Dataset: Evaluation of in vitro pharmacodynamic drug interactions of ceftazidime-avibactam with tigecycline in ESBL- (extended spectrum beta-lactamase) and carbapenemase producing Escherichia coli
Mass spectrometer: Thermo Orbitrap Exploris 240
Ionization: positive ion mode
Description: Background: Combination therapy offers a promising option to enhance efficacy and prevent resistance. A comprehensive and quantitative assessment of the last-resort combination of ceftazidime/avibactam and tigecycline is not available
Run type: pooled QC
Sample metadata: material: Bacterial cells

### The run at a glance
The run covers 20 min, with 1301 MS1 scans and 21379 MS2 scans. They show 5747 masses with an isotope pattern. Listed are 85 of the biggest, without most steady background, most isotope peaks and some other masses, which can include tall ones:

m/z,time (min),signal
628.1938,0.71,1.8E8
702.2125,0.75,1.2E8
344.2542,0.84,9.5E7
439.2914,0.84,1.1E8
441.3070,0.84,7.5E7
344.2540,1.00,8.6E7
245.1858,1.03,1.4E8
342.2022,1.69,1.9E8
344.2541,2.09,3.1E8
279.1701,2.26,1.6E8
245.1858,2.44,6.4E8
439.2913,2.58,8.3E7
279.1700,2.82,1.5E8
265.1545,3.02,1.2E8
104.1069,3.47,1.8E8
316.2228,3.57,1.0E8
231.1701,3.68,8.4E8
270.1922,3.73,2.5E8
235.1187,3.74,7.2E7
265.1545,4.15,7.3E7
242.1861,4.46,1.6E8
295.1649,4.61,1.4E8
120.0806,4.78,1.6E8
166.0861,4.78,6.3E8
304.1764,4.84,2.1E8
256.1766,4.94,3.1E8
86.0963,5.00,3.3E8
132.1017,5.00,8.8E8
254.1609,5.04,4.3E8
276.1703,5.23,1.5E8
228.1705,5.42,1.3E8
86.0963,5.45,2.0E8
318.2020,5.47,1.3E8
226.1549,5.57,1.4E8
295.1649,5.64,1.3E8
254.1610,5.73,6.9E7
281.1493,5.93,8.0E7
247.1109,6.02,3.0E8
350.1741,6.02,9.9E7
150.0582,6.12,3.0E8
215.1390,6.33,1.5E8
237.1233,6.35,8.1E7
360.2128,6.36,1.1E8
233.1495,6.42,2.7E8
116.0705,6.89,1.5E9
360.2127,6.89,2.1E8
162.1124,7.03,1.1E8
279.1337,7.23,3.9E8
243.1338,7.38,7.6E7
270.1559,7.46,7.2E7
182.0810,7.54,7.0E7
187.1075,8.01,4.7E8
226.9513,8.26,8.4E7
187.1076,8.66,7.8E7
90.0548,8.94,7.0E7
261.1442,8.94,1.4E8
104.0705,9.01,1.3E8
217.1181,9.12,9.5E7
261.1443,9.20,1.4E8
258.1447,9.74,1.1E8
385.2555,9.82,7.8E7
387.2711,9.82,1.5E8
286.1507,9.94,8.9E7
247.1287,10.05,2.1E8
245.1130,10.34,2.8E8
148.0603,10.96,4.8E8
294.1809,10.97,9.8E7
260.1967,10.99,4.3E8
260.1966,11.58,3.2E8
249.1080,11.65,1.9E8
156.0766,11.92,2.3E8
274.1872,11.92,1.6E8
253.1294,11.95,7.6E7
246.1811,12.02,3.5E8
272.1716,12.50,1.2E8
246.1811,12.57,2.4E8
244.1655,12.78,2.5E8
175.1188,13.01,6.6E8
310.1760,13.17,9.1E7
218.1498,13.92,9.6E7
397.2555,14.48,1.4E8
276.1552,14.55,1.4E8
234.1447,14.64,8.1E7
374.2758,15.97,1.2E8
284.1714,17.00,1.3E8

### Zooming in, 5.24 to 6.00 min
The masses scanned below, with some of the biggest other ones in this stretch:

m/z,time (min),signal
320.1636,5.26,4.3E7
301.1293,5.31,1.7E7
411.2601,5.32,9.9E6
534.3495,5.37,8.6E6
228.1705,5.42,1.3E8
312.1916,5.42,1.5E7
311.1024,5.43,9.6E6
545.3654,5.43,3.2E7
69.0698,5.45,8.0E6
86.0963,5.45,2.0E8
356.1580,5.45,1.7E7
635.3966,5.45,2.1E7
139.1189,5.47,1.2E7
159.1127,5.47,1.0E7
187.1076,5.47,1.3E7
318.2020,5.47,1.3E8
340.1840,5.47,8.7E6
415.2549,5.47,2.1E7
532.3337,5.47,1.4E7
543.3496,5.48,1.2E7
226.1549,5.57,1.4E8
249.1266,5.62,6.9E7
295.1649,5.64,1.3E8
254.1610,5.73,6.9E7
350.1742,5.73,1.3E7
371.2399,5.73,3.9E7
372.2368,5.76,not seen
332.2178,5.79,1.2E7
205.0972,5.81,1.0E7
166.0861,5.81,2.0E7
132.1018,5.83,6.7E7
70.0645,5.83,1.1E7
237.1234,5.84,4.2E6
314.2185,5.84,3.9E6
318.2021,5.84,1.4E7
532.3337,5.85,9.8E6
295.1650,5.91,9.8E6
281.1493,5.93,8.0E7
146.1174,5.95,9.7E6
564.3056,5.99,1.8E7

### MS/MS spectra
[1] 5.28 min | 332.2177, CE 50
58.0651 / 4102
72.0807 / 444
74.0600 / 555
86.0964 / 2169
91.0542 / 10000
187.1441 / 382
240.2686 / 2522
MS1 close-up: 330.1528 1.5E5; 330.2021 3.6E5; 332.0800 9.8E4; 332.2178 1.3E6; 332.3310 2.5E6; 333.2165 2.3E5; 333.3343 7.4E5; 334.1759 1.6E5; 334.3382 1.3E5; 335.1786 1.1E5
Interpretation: C15H30N3O5+; most likely C15H29N3O5 as [M+H]+. No structure assigned. A better scan would help confirm this. The spectrum may be mixed.
Assigned peaks: m/z 58.0651 C3H8N+; m/z 72.0807 C4H10N+; m/z 74.0600 C3H8NO+; m/z 86.0964 C5H12N+; m/z 91.0542 C7H7+
Structure candidates for C15H29N3O5 [M+H]+, most likely first: Ile-Thr-Val, CCC(C)C(N)C(=O)NC(C(=O)NC(C(=O)O)C(C)C)C(C)O: 0.45; Leu-Thr-Val, CC(C)CC(N)C(=O)NC(C(=O)NC(C(=O)O)C(C)C)C(C)O: 0.07; none of these: 0.48

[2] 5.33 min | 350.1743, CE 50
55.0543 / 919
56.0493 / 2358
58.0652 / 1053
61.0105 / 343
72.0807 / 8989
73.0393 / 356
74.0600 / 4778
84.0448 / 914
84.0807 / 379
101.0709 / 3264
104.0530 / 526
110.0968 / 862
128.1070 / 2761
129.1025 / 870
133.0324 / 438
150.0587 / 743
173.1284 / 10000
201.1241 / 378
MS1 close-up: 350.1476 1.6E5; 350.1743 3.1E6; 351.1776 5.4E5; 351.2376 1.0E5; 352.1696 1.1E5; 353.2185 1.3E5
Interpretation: [M+H]+ of C14H27N3O5S; a weak lead is Thr-Val-Met, CSCCC(NC(=O)C(NC(=O)C(N)C(C)O)C(C)C)C(=O)O or something close to it. Class: Carboxylic acids and derivatives.
Assigned peaks: m/z 55.0543 C4H7+; m/z 56.0493 C3H6N+; m/z 58.0652 C3H8N+; m/z 72.0807 C4H10N+; m/z 74.0600 C3H8NO+; m/z 84.0448 C4H6NO+; m/z 101.0709 C4H9N2O+; m/z 104.0530 C4H10NS+; m/z 110.0968 C7H12N+; m/z 128.1070 C7H14NO+; m/z 129.1025 C6H13N2O+; m/z 133.0324 C5H9O2S+; m/z 150.0587 C5H12NO2S+; m/z 173.1284 C8H17N2O2+

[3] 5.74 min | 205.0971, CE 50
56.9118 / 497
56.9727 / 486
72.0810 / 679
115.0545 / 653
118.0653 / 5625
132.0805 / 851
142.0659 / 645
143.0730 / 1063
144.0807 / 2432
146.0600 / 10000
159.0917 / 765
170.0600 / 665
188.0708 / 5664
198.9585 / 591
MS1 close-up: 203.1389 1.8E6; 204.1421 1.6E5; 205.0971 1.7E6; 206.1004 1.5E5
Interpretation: C11H12N2O2, seen as [M+H]+. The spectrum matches Tryptophan, NC(Cc1c[nH]c2ccccc12)C(=O)O (MSI level 2). (Organoheterocyclic compounds / Indoles and derivatives).
Assigned peaks: m/z 115.0545 C9H7+; m/z 118.0653 C8H8N+ (*c1c[nH]c2ccccc12); m/z 132.0805 C9H10N+ (*Cc1c[nH]c2ccccc12); m/z 142.0659 C10H8N+; m/z 143.0730 C10H9N+•; m/z 144.0807 C10H10N+; m/z 146.0600 C9H8NO+; m/z 159.0917 C10H11N2+ tryptophan immonium; m/z 170.0600 C11H8NO+; m/z 188.0708 C11H10NO2+

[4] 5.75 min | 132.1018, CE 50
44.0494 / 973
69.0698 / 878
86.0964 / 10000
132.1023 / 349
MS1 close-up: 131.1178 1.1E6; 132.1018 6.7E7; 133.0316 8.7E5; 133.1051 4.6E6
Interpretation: Tentative: Leucine (C6H13NO2, [M+H]+), CC(C)CC(N)C(=O)O, or a close isomer. The spectrum does not separate it from Norleucine (CCCCC(N)C(=O)O). Compound class: Organic acids and derivatives / Carboxylic acids and derivatives.
Assigned peaks: m/z 44.0494 C2H6N+; m/z 69.0698 C5H9+; m/z 86.0964 C5H12N+; m/z 132.1023 C6H14NO2+ (precursor)

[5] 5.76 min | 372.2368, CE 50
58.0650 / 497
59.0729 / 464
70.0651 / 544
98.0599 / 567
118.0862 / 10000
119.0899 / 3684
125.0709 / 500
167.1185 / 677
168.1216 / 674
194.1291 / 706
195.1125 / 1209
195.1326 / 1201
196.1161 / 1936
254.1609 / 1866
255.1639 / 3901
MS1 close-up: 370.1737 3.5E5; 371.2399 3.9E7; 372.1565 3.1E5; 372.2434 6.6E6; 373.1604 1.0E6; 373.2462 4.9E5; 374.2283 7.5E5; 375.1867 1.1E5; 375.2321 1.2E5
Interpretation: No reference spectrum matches. No confident formula. Small ions: 118.0862 C5H12NO2+, 98.0599 C5H8NO+, 70.0651 C4H8N+.

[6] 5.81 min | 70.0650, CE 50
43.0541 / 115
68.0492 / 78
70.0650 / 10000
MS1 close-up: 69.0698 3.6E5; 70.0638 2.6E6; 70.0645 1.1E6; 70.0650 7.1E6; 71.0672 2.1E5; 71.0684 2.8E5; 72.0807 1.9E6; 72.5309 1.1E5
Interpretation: Ion formula C4H8N+; adduct and structure open. Possibly formed in the source.
Assigned peaks: m/z 43.0541 C3H7+; m/z 70.0650 C4H8N+ (precursor)

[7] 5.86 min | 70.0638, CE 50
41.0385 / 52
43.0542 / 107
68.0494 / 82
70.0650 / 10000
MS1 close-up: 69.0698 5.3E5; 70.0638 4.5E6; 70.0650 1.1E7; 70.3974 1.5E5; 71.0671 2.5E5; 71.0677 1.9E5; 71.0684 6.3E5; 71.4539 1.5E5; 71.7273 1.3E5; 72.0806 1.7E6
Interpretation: Tentative composition C4H8N+.
Assigned peaks: m/z 41.0385 C3H5+; m/z 43.0542 C3H7+; m/z 70.0650 C4H8N+ (precursor)

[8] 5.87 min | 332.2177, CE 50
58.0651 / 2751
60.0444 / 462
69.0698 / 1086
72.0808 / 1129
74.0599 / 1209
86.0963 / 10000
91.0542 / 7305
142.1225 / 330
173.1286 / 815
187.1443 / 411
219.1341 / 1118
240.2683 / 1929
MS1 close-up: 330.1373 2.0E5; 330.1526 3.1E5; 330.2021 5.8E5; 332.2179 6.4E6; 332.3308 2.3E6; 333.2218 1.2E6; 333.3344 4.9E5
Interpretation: C15H30N3O5+; most likely C15H29N3O5 as [M+H]+. No structure assigned.
Assigned peaks: m/z 58.0651 C3H8N+; m/z 60.0444 C2H6NO+; m/z 69.0698 C5H9+; m/z 72.0808 C4H10N+; m/z 74.0599 C3H8NO+; m/z 86.0963 C5H12N+; m/z 91.0542 C7H7+; m/z 173.1286 C8H17N2O2+; m/z 187.1443 C9H19N2O2+; m/z 219.1341 C9H19N2O4+
Structure candidates for C15H29N3O5 [M+H]+, most likely first: Ile-Thr-Val, CCC(C)C(N)C(=O)NC(C(=O)NC(C(=O)O)C(C)C)C(C)O: 0.50; Leu-Thr-Val, CC(C)CC(N)C(=O)NC(C(=O)NC(C(=O)O)C(C)C)C(C)O: 0.08; none of these: 0.42

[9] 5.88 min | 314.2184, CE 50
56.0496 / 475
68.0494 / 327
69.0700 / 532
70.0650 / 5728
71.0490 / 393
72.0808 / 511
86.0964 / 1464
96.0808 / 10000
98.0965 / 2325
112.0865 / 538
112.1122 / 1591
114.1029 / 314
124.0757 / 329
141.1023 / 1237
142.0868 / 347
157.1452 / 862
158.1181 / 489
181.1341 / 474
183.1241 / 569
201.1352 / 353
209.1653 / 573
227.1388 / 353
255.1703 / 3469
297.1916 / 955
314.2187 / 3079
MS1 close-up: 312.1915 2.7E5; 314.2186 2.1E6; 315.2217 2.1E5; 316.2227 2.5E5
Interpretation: Tentative composition C14H28N5O3+.
Assigned peaks: m/z 56.0496 C3H6N+; m/z 69.0700 C5H9+; m/z 70.0650 C4H8N+; m/z 72.0808 C4H10N+; m/z 86.0964 C5H12N+; m/z 96.0808 C6H10N+; m/z 98.0965 C6H12N+; m/z 112.0865 C5H10N3+; m/z 112.1122 C7H14N+; m/z 141.1023 C7H13N2O+; m/z 157.1452 C7H17N4+; m/z 158.1181 C8H16NO2+; m/z 181.1341 C10H17N2O+; m/z 183.1241 C8H15N4O+; m/z 209.1653 C12H21N2O+; m/z 255.1703 C13H23N2O3+; m/z 297.1916 C14H25N4O3+; m/z 314.2187 C14H28N5O3+ (precursor)

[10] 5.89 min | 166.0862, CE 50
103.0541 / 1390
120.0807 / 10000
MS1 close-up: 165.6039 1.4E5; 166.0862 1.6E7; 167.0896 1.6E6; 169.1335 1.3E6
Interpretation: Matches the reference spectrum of Phenylalanine. Formula C9H11NO2, ion [M+H]+, structure NC(Cc1ccccc1)C(=O)O. (Organic acids and derivatives / Carboxylic acids and derivatives).
Assigned peaks: m/z 103.0541 C8H7+; m/z 120.0807 C8H10N+

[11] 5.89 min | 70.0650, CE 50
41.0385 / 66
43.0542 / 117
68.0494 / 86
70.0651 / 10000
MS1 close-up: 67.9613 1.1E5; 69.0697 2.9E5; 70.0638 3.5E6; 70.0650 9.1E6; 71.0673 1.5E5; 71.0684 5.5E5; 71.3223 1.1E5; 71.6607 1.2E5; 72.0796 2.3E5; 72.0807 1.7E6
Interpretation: Ion formula C4H8N+; adduct and structure open. Possibly formed in the source.
Assigned peaks: m/z 41.0385 C3H5+; m/z 43.0542 C3H7+; m/z 70.0651 C4H8N+ (precursor)

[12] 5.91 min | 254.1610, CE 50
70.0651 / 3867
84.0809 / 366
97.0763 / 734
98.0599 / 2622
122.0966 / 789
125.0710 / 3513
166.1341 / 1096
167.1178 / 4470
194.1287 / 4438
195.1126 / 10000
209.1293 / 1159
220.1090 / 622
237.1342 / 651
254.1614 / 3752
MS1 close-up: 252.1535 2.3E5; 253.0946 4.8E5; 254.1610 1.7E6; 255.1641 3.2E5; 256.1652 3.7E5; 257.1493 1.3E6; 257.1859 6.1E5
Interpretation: Ion formula C11H20N5O2+; adduct and structure open. Class: Carboxylic acids and derivatives.
Assigned peaks: m/z 70.0651 C4H8N+; m/z 97.0763 C5H9N2+; m/z 98.0599 C5H8NO+; m/z 122.0966 C8H12N+; m/z 125.0710 C6H9N2O+; m/z 166.1341 C9H16N3+; m/z 167.1178 C9H15N2O+; m/z 194.1287 C10H16N3O+; m/z 195.1126 C10H15N2O2+; m/z 237.1342 C11H17N4O2+; m/z 254.1614 C11H20N5O2+ (precursor)

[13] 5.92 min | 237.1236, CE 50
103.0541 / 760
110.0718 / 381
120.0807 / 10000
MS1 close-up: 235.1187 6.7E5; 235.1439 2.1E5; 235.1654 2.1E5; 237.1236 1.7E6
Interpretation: C12H17N2O3+; most likely C12H16N2O3 as [M+H]+. No structure assigned. Class: Carboxylic acids and derivatives.
Assigned peaks: m/z 103.0541 C8H7+; m/z 120.0807 C8H10N+
Structure candidates for C12H16N2O3 [M+H]+, most likely first: 2-(ethylcarbamoylamino)-3-phenylpropanoic acid, CCNC(=O)NC(Cc1ccccc1)C(=O)O: 0.14; Ala-phe, CC(N)C(=O)NC(Cc1ccccc1)C(=O)O: 0.11; beta-Ala-Phe, NCCC(=O)NC(Cc1ccccc1)C(=O)O: 0.05; none of these: 0.70

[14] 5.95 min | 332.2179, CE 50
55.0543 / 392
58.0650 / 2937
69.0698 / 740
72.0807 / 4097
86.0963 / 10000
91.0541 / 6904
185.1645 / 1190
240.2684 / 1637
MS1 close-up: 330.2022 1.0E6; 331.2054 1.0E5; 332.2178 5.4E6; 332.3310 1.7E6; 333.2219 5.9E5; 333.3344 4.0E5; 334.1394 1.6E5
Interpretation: C15H30N3O5+; most likely C15H29N3O5 as [M+H]+. No structure assigned.
Assigned peaks: m/z 58.0650 C3H8N+; m/z 69.0698 C5H9+; m/z 72.0807 C4H10N+; m/z 86.0963 C5H12N+; m/z 91.0541 C7H7+; m/z 185.1645 C10H21N2O+
Structure candidates for C15H29N3O5 [M+H]+, most likely first: Ile-Thr-Val, CCC(C)C(N)C(=O)NC(C(=O)NC(C(=O)O)C(C)C)C(C)O: 0.50; Leu-Thr-Val, CC(C)CC(N)C(=O)NC(C(=O)NC(C(=O)O)C(C)C)C(C)O: 0.08; none of these: 0.42

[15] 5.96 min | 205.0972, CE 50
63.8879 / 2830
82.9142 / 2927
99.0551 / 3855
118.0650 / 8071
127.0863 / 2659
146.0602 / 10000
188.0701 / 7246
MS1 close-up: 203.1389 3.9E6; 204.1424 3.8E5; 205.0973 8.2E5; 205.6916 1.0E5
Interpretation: C11H13N2O2+; most likely C11H12N2O2 as [M+H]+. No structure assigned.
Assigned peaks: m/z 99.0551 C4H7N2O+; m/z 118.0650 C8H8N+; m/z 146.0602 C9H8NO+; m/z 188.0701 C11H10NO2+
Structure candidates for C11H12N2O2 [M+H]+, most likely first: Tryptophan, NC(Cc1c[nH]c2ccccc12)C(=O)O: 0.32; none of these: 0.68

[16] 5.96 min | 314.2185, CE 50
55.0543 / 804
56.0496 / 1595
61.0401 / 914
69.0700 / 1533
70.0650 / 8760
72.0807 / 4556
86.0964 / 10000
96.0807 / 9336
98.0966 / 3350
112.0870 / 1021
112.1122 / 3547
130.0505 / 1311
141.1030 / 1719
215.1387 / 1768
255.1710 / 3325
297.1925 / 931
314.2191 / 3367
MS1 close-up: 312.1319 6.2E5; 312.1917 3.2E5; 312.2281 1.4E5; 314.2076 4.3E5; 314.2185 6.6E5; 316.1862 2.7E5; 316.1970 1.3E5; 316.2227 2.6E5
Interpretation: Tentative composition C14H28N5O3+.
Assigned peaks: m/z 55.0543 C4H7+; m/z 56.0496 C3H6N+; m/z 69.0700 C5H9+; m/z 70.0650 C4H8N+; m/z 72.0807 C4H10N+; m/z 86.0964 C5H12N+; m/z 96.0807 C6H10N+; m/z 98.0966 C6H12N+; m/z 112.0870 C5H10N3+; m/z 112.1122 C7H14N+; m/z 130.0505 C5H8NO3+; m/z 141.1030 C7H13N2O+; m/z 215.1387 C10H19N2O3+; m/z 255.1710 C13H23N2O3+; m/z 297.1925 C14H25N4O3+; m/z 314.2191 C14H28N5O3+ (precursor)

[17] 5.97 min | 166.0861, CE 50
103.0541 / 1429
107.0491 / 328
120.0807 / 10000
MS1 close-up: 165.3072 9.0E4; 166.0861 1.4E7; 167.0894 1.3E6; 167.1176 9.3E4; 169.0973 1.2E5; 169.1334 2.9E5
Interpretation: Level 2: Phenylalanine | C9H11NO2 | [M+H]+ | NC(Cc1ccccc1)C(=O)O. Compound class: Carboxylic acids and derivatives.
Assigned peaks: m/z 103.0541 C8H7+; m/z 107.0491 C7H7O+; m/z 120.0807 C8H10N+

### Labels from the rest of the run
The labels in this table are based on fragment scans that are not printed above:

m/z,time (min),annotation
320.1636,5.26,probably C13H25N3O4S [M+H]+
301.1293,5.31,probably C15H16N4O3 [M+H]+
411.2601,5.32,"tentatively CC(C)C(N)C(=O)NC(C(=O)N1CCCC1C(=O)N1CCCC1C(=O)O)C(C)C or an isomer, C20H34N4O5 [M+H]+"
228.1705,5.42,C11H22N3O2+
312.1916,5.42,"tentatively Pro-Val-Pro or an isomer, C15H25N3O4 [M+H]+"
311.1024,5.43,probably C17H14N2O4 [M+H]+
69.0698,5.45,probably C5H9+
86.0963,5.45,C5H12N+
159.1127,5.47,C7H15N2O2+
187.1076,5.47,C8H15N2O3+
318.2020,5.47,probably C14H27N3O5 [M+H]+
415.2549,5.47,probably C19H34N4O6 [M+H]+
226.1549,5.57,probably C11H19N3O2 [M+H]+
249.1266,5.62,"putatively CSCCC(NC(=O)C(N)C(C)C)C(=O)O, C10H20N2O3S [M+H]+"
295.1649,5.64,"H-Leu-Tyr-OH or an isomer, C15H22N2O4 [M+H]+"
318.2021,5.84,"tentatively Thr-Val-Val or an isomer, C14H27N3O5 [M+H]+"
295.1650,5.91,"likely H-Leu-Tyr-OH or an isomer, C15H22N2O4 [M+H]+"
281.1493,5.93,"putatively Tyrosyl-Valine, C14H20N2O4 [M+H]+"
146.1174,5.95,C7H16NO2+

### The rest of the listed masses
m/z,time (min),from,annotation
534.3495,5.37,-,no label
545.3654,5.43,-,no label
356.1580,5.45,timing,probably [M+K]+ of the molecule that gives 318.2020 (C14H27N3O5)
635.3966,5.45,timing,probably [2M+H]+ of the molecule that gives 318.2020 (C14H27N3O5)
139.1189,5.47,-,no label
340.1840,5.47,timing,probably [M+Na]+ of the molecule that gives 318.2020 (C14H27N3O5)
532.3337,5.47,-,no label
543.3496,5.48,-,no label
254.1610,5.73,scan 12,C11H20N5O2+
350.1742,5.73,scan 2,"tentatively Thr-Val-Met or an isomer, C14H27N3O5S [M+H]+"
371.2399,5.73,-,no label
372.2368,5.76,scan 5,no label
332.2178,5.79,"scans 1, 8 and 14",probably C15H29N3O5 [M+H]+ (the spectrum may be mixed)
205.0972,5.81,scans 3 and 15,"putatively Tryptophan, C11H12N2O2 [M+H]+"
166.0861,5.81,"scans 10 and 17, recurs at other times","putatively Phenylalanine, C9H11NO2 [M+H]+ (perhaps background, or a peak's tail)"
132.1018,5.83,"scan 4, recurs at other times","tentatively Leucine or an isomer, C6H13NO2 [M+H]+ (perhaps background, or a peak's tail)"
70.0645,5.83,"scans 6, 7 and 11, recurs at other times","C4H8N+ (perhaps background, or a peak's tail)"
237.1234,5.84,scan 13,probably C12H16N2O3 [M+H]+
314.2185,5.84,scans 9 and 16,tentatively C14H28N5O3+
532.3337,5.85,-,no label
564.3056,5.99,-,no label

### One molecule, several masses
- At 5.47 min, 4 masses probably come from one molecule, C14H27N3O5: 318.2020 [M+H]+, 340.1840 [M+Na]+, 356.1580 [M+K]+ and 635.3966 [2M+H]+.